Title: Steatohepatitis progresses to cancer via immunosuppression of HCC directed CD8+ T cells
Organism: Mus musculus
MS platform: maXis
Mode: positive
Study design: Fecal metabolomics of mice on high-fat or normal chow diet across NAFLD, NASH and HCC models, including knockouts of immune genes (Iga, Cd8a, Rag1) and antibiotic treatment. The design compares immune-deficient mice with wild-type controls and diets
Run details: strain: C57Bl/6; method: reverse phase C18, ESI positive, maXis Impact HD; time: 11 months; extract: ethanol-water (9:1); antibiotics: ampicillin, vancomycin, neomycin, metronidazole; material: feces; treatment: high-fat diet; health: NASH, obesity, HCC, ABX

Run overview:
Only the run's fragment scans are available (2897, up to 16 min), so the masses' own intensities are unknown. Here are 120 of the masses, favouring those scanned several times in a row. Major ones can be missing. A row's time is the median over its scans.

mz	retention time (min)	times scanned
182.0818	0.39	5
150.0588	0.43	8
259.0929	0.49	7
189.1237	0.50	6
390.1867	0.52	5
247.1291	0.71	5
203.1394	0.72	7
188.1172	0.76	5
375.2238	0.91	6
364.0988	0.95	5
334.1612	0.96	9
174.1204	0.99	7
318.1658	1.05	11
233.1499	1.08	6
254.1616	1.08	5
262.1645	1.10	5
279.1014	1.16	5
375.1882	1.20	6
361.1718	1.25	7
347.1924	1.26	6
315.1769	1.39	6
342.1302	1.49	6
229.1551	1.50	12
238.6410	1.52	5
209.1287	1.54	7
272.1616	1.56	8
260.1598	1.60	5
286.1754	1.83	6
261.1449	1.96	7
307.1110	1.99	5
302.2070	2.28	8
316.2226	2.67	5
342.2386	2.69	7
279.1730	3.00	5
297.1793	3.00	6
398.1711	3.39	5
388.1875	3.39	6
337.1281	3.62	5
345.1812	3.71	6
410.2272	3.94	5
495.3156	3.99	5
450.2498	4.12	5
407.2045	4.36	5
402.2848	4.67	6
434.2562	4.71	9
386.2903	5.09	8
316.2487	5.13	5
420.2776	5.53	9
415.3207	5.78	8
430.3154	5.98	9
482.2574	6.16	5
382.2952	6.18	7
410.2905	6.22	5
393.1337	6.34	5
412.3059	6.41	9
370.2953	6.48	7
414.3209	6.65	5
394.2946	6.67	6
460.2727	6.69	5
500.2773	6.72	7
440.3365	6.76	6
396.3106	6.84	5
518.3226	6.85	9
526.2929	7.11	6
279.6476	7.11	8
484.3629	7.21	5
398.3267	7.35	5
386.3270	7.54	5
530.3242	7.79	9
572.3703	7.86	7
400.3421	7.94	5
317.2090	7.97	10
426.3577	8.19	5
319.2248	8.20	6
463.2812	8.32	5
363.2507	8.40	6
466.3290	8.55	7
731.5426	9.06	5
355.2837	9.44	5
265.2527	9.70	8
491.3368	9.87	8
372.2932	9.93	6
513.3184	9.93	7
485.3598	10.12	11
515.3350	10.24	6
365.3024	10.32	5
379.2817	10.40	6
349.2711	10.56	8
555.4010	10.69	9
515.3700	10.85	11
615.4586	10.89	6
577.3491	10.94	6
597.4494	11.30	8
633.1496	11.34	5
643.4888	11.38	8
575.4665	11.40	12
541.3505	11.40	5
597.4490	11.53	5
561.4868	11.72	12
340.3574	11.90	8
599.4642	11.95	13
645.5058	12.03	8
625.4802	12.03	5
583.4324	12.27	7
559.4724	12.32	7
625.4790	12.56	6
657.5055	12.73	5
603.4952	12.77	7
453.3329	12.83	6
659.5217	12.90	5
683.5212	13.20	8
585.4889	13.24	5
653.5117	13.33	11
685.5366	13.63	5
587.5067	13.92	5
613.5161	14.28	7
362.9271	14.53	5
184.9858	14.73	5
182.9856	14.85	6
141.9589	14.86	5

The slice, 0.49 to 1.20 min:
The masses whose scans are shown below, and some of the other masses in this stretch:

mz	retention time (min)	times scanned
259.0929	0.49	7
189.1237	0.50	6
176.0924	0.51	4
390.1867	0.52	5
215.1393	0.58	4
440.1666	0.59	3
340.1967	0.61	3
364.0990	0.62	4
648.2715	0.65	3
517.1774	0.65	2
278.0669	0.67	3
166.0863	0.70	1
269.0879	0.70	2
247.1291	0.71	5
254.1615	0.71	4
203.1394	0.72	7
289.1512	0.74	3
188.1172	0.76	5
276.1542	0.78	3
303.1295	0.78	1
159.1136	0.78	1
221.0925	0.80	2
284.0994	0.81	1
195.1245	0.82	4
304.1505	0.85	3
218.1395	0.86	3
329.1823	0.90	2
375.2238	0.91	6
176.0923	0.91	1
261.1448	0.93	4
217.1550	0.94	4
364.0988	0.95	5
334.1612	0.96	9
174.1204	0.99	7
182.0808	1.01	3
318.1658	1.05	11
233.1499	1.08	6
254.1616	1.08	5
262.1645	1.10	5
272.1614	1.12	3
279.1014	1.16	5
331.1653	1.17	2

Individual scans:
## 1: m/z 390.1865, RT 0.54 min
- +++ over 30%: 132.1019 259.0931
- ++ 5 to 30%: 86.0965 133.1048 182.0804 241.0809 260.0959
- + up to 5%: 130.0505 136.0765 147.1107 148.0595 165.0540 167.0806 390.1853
C16H28N3O8+; most likely C16H27N3O8 as [M+H]+. No structure assigned.
Assigned peaks:
390.1853: C16H28N3O8+ (precursor)
259.0931: C10H15N2O6+
182.0804: C9H12NO3+
132.1019: C6H14NO2+
86.0965: C5H12N+

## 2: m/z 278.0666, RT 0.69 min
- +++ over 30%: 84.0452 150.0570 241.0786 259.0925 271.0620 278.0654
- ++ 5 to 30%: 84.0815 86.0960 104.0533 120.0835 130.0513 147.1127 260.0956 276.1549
Formula: undetermined. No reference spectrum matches.

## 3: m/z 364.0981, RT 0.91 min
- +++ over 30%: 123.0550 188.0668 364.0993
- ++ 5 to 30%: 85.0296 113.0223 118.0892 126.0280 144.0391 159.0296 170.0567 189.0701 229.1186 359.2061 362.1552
C12H18N3O10+; most likely C12H17N3O10 as [M+H]+. No structure assigned. Likely class: Organooxygen compounds.
Ranked candidates for C12H17N3O10 [M+H]+:
24% O=C(O)C1OC(OCCn2c([N+](=O)[O-])cnc2CO)C(O)C(O)C1O
4% O=C(O)C1OC(OCc2ncc([N+](=O)[O-])n2CCO)C(O)C(O)C1O (in silico)
72% something else
Assigned peaks:
364.0993: C12H18N3O10+ (precursor)
229.1186: C10H17N2O4+
188.0668: C6H10N3O4+
170.0567: C6H8N3O3+
159.0296: C6H7O5+
123.0550: C6H7N2O+

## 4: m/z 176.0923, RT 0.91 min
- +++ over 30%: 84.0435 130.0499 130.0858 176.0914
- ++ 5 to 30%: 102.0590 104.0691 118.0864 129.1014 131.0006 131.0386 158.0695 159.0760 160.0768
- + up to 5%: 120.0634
C7H14NO4+; most likely C7H13NO4 as [M+H]+. No structure assigned. This scan alone may not settle the call.
Ranked candidates for C7H13NO4 [M+H]+:
31% Poly(gamma-ethyl L-glutamate), CCOC(=O)CCC(N)C(=O)O
69% something else
Assigned peaks:
176.0914: C7H14NO4+ (precursor)
130.0858: C6H12NO2+ (loss of CH2O2)
130.0499: C5H8NO3+ (loss of C2H6O)
118.0864: C5H12NO2+ (loss of C2H2O2)
84.0435: C4H6NO+ (loss of C3H8O3)

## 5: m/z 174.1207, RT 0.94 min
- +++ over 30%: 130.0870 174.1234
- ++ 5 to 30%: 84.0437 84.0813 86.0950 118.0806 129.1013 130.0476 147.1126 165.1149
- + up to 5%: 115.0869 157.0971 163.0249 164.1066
Formula: undetermined. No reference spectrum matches.

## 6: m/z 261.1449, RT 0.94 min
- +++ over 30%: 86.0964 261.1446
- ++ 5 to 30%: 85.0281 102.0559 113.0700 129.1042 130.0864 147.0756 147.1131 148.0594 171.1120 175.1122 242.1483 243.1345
C11H21N2O5+; most likely C11H20N2O5 as [M+H]+. No structure assigned. Likely class: Carboxylic acids and derivatives. This scan alone may not settle the call.
Assigned peaks:
261.1446: C11H21N2O5+ (precursor)
243.1345: C11H19N2O4+ (loss of H2O)
171.1120: C8H15N2O2+ (loss of C3H6O3)
147.1131: C6H15N2O2+
147.0756: C5H11N2O3+
130.0864: C6H12NO2+
113.0700: C5H9N2O+
102.0559: C4H8NO2+
86.0964: C5H12N+
85.0281: C4H5O2+

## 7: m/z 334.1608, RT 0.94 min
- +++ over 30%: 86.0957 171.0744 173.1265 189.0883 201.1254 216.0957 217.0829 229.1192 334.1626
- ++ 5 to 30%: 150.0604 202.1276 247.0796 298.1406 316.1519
Ion formula probably C13H24N3O7+. This scan alone may not settle the call.

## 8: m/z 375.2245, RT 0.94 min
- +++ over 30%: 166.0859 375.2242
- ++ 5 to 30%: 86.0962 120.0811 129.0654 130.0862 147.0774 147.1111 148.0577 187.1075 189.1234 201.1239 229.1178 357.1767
Fragments with one fitting formula: 130.0862 C6H12NO2+, 120.0811 C8H10N+, 86.0962 C5H12N+. Often a marker: 120.0811 (phenylalanine immonium), 86.0962 (leucine or isoleucine immonium); isomers are possible. Formula: undetermined. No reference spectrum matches.

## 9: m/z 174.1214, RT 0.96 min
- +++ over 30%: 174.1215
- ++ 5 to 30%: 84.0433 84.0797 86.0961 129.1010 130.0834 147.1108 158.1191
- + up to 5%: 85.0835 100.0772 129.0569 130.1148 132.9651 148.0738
Losses from the precursor: HCN to 147.1108, CH3NO to 129.1010. Fragments with one fitting formula: 86.0961 C5H12N+. Often a marker: 86.0961 (leucine or isoleucine immonium); isomers are possible. Formula: undetermined. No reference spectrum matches.

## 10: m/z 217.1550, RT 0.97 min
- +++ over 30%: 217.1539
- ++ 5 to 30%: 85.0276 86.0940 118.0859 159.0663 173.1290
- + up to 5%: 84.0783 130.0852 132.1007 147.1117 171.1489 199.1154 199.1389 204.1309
Ion formula probably C10H21N2O3+.
Assigned peaks:
217.1539: C10H21N2O3+ (precursor)
173.1290: C8H17N2O2+ (loss of C2H4O)
171.1489: C9H19N2O+ (loss of CH2O2)
118.0859: C5H12NO2+ (loss of C5H9NO)
85.0276: C4H5O2+

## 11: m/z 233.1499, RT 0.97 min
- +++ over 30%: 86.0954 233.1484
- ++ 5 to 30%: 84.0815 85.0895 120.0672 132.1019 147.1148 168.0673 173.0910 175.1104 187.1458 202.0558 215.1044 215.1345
The ion is C10H21N2O4+. This scan alone may not settle the call.

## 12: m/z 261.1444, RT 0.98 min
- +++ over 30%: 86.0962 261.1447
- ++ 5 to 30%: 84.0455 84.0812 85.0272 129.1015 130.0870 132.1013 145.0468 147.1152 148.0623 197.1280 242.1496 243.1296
Tentatively Isoleucylglutamate, CCC(C)C(N)C(=O)NC(CCC(=O)O)C(=O)O or a related isomer (C11H20N2O5, [M+H]+). Likely class: Carboxylic acids and derivatives.
Assigned peaks:
261.1447: C11H21N2O5+ (precursor)
197.1280: C10H17N2O2+ (loss of CH2O2 + H2O)
148.0623: C8H8N2O+•
132.1013: C6H14NO2+
130.0870: C6H12NO2+
129.1015: C6H13N2O+
86.0962: C5H12N+
84.0812: C5H10N+

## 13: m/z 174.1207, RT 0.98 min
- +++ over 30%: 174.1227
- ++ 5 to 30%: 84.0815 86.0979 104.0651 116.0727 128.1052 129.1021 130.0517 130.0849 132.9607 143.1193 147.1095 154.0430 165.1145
Losses from the precursor: HCN to 147.1095. Formula: undetermined. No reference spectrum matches.

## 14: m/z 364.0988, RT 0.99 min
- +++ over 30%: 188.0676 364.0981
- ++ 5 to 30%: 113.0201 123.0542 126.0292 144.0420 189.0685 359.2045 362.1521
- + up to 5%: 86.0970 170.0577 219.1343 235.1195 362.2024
C12H18N3O10+; most likely C12H17N3O10 as [M+H]+. No structure assigned. Likely class: Organooxygen compounds. This scan alone may not settle the call.
Ranked candidates for C12H17N3O10 [M+H]+:
43% O=C(O)C1OC(OCCn2c([N+](=O)[O-])cnc2CO)C(O)C(O)C1O
7% O=C(O)C1OC(OCc2ncc([N+](=O)[O-])n2CCO)C(O)C(O)C1O (in silico)
50% something else
Assigned peaks:
364.0981: C12H18N3O10+ (precursor)
126.0292: C4H4N3O2+
86.0970: C5H12N+

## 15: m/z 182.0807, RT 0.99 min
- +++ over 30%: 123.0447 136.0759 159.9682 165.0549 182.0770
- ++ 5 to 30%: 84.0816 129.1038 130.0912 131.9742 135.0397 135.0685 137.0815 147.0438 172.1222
Losses from the precursor: NH3 to 165.0549, CH2O2 to 136.0759. Fragments with one fitting formula: 136.0759 C8H10NO+. Often a marker: 136.0759 (tyrosine immonium); isomers are possible. Formula: undetermined. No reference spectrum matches.

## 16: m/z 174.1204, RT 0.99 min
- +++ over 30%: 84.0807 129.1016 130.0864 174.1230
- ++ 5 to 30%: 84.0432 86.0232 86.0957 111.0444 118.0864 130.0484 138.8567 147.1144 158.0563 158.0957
Formula: undetermined. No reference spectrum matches.

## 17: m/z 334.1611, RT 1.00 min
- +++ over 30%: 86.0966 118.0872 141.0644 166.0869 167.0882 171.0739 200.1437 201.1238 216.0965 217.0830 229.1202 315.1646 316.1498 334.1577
Losses from the precursor: H2O to 316.1498. Fragments with one fitting formula: 86.0966 C5H12N+. Often a marker: 86.0966 (leucine or isoleucine immonium); isomers are possible. Formula: undetermined. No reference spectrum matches.

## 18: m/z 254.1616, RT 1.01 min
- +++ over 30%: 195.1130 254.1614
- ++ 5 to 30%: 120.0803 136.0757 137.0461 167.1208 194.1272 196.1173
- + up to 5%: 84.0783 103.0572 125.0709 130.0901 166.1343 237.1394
Tentatively Verpacamide A, NC(N)=NCCCC1NC(=O)C2CCCN2C1=O or a related isomer (C11H19N5O2, [M+H]+). Likely class: Carboxylic acids and derivatives.
Assigned peaks:
254.1614: C11H20N5O2+ (precursor)
195.1130: C10H15N2O2+ (loss of CH5N3)
137.0461: C5H5N4O+
136.0757: C8H10NO+
125.0709: C6H9N2O+
120.0803: C8H10N+

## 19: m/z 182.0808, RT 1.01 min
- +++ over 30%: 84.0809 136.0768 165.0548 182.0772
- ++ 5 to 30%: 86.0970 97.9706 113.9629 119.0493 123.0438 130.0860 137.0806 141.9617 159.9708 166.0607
Losses from the precursor: NH3 to 165.0548. Fragments with one fitting formula: 123.0438 C7H7O2+, 84.0809 C5H10N+. Often a marker: 84.0809 (lysine or pipecolate immonium); isomers are possible. Formula: undetermined. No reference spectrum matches.

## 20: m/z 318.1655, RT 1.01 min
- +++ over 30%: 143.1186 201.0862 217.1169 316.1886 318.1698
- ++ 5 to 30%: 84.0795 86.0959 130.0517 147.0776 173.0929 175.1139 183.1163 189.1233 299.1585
Losses from the precursor: C5H7NO3 to 189.1233. Formula: undetermined. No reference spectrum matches.

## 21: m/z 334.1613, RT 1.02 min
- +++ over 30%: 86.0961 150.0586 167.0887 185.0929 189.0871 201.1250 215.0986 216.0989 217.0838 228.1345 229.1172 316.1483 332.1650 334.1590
Ion formula probably C13H24N3O7+. This scan alone may not settle the call.

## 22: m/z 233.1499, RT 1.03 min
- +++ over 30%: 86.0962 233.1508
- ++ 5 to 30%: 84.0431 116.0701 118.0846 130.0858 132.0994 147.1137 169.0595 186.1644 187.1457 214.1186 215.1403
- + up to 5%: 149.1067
C10H21N2O4+; most likely C10H20N2O4 as [M+H]+. No structure assigned. Likely class: Carboxylic acids and derivatives. This scan alone may not settle the call.
Assigned peaks:
233.1508: C10H21N2O4+ (precursor)
149.1067: C9H13N2+
147.1137: C6H15N2O2+ (loss of C4H6O2)
130.0858: C6H12NO2+
116.0701: C5H10NO2+
86.0962: C5H12N+

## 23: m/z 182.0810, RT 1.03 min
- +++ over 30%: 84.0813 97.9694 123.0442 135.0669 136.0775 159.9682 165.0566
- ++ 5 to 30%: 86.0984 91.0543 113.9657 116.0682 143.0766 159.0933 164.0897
Fragments with one fitting formula: 135.0669 C6H7N4+, 123.0442 C7H7O2+, 91.0543 C7H7+. Often a marker: 91.0543 (benzyl or tropylium); isomers are possible. Formula: undetermined. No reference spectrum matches.

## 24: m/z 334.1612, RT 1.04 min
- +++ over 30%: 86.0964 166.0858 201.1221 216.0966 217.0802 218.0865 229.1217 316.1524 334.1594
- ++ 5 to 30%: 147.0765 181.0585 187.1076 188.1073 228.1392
Ion formula probably C13H24N3O7+. This scan alone may not settle the call.

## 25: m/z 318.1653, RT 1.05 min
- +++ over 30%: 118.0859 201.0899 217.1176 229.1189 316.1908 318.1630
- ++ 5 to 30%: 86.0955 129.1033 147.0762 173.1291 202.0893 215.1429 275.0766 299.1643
Fragments with one fitting formula: 147.0762 C5H11N2O3+, 118.0859 C5H12NO2+. Formula: undetermined. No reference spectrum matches.

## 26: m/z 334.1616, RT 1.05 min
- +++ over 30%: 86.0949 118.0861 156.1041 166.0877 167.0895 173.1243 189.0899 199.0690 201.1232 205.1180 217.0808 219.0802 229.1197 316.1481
Fragments with one fitting formula: 118.0861 C5H12NO2+. Formula: undetermined. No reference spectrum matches.

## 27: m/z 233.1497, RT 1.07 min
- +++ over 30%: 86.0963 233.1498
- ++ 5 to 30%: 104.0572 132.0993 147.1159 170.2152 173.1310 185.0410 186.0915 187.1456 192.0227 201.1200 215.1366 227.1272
C10H21N2O4+; most likely C10H20N2O4 as [M+H]+. No structure assigned.

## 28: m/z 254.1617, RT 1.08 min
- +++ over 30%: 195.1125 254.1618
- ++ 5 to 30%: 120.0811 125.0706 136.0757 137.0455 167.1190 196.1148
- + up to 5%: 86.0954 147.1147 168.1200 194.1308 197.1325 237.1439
C11H20N5O2+; most likely C11H19N5O2 as [M+H]+. No structure assigned. Likely class: Carboxylic acids and derivatives. This scan alone may not settle the call.
Ranked candidates for C11H19N5O2 [M+H]+:
45% Verpacamide A, NC(N)=NCCCC1NC(=O)C2CCCN2C1=O
55% something else
Assigned peaks:
254.1618: C11H20N5O2+ (precursor)
195.1125: C10H15N2O2+ (loss of CH5N3)
137.0455: C5H5N4O+
136.0757: C8H10NO+
125.0706: C6H9N2O+
120.0811: C8H10N+

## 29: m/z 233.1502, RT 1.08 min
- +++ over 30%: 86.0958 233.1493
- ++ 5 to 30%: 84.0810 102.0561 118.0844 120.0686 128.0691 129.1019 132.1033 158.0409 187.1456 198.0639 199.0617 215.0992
The ion is C10H21N2O4+. This scan alone may not settle the call.

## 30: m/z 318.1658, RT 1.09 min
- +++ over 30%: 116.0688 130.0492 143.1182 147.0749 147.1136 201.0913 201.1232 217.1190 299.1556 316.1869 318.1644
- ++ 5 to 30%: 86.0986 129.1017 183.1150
Ion formula probably C13H24N3O6+. This scan alone may not settle the call.

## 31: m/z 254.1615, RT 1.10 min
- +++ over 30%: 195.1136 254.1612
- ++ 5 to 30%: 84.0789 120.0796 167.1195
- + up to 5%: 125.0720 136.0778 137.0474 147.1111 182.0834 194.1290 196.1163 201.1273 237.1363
Tentatively Verpacamide A, NC(N)=NCCCC1NC(=O)C2CCCN2C1=O or a related isomer (C11H19N5O2, [M+H]+). Likely class: Carboxylic acids and derivatives. This scan alone may not settle the call.
Assigned peaks:
254.1612: C11H20N5O2+ (precursor)
195.1136: C10H15N2O2+ (loss of CH5N3)
194.1290: C10H16N3O+ (loss of CH4N2O)

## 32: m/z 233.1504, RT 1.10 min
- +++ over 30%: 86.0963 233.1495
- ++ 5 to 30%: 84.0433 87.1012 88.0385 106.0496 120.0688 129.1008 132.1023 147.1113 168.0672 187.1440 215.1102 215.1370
C10H21N2O4+; most likely C10H20N2O4 as [M+H]+. No structure assigned. Likely class: Carboxylic acids and derivatives. This scan alone may not settle the call.
Ranked candidates for C10H20N2O4 [M+H]+:
12% 2-[(3-amino-2-hydroxybutanoyl)amino]-4-methylpentanoic acid, CC(C)CC(NC(=O)C(O)C(C)N)C(=O)O
4% Threonylleucine, CC(C)CC(NC(=O)C(N)C(C)O)C(=O)O
3% COC(CN)C(=O)NC(CC(C)C)C(=O)O
81% something else
Assigned peaks:
233.1495: C10H21N2O4+ (precursor)
187.1440: C9H19N2O2+ (loss of CH2O2)
132.1023: C6H14NO2+
120.0688: C7H8N2+•
106.0496: C3H8NO3+
88.0385: C3H6NO2+
86.0963: C5H12N+

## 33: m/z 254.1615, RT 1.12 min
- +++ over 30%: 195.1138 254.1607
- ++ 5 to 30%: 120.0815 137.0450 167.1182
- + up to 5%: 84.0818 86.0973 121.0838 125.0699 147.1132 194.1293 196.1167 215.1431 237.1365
Tentatively Verpacamide A, NC(N)=NCCCC1NC(=O)C2CCCN2C1=O or a related isomer (C11H19N5O2, [M+H]+). Likely class: Carboxylic acids and derivatives.
Assigned peaks:
254.1607: C11H20N5O2+ (precursor)
195.1138: C10H15N2O2+ (loss of CH5N3)
194.1293: C10H16N3O+ (loss of CH4N2O)
167.1182: C9H15N2O+ (loss of C2H5N3O)
147.1132: C6H15N2O2+
137.0450: C5H5N4O+
120.0815: C8H10N+

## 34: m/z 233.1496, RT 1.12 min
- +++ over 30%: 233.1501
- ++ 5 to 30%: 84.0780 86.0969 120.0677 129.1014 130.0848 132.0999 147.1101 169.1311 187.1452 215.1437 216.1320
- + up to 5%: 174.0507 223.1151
C10H21N2O4+; most likely C10H20N2O4 as [M+H]+. No structure assigned.

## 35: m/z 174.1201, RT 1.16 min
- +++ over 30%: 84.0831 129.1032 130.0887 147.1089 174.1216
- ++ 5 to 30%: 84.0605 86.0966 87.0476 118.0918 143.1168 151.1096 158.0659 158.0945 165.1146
Losses from the precursor: HCN to 147.1089. Formula: undetermined. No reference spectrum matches.

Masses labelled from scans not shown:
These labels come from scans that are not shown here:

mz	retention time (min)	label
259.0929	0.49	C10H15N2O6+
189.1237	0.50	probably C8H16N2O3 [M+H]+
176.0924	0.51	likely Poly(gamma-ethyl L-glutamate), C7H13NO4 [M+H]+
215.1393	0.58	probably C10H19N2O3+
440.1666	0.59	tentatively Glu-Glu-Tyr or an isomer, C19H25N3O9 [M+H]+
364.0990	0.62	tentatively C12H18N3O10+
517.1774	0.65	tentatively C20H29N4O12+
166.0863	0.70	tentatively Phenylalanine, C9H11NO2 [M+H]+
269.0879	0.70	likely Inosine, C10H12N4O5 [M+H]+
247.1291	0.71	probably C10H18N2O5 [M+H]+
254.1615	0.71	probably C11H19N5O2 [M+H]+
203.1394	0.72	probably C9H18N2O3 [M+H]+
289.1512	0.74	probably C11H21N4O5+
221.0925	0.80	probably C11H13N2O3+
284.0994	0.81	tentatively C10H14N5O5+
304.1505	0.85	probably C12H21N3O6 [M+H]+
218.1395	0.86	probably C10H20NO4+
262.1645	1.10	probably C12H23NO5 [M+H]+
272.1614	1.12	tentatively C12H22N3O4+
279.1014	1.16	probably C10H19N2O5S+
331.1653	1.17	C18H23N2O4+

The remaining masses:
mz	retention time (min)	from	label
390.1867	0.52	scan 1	probably C16H27N3O8 [M+H]+
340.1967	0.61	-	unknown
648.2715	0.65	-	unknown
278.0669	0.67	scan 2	unknown
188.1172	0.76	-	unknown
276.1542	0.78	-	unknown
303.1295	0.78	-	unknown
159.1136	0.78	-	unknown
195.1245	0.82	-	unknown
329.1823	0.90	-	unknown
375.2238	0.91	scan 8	unknown
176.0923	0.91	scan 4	probably C7H13NO4 [M+H]+
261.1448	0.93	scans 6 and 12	tentatively Isoleucylglutamate or an isomer, C11H20N2O5 [M+H]+
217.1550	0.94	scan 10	tentatively C10H21N2O3+
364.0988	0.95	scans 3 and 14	probably C12H17N3O10 [M+H]+
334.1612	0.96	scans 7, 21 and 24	tentatively C13H24N3O7+
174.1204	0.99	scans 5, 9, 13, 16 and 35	unknown
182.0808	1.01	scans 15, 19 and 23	unknown
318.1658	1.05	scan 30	tentatively C13H24N3O6+
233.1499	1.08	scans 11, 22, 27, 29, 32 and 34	probably C10H20N2O4 [M+H]+
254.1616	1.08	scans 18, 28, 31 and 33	tentatively Verpacamide A or an isomer, C11H19N5O2 [M+H]+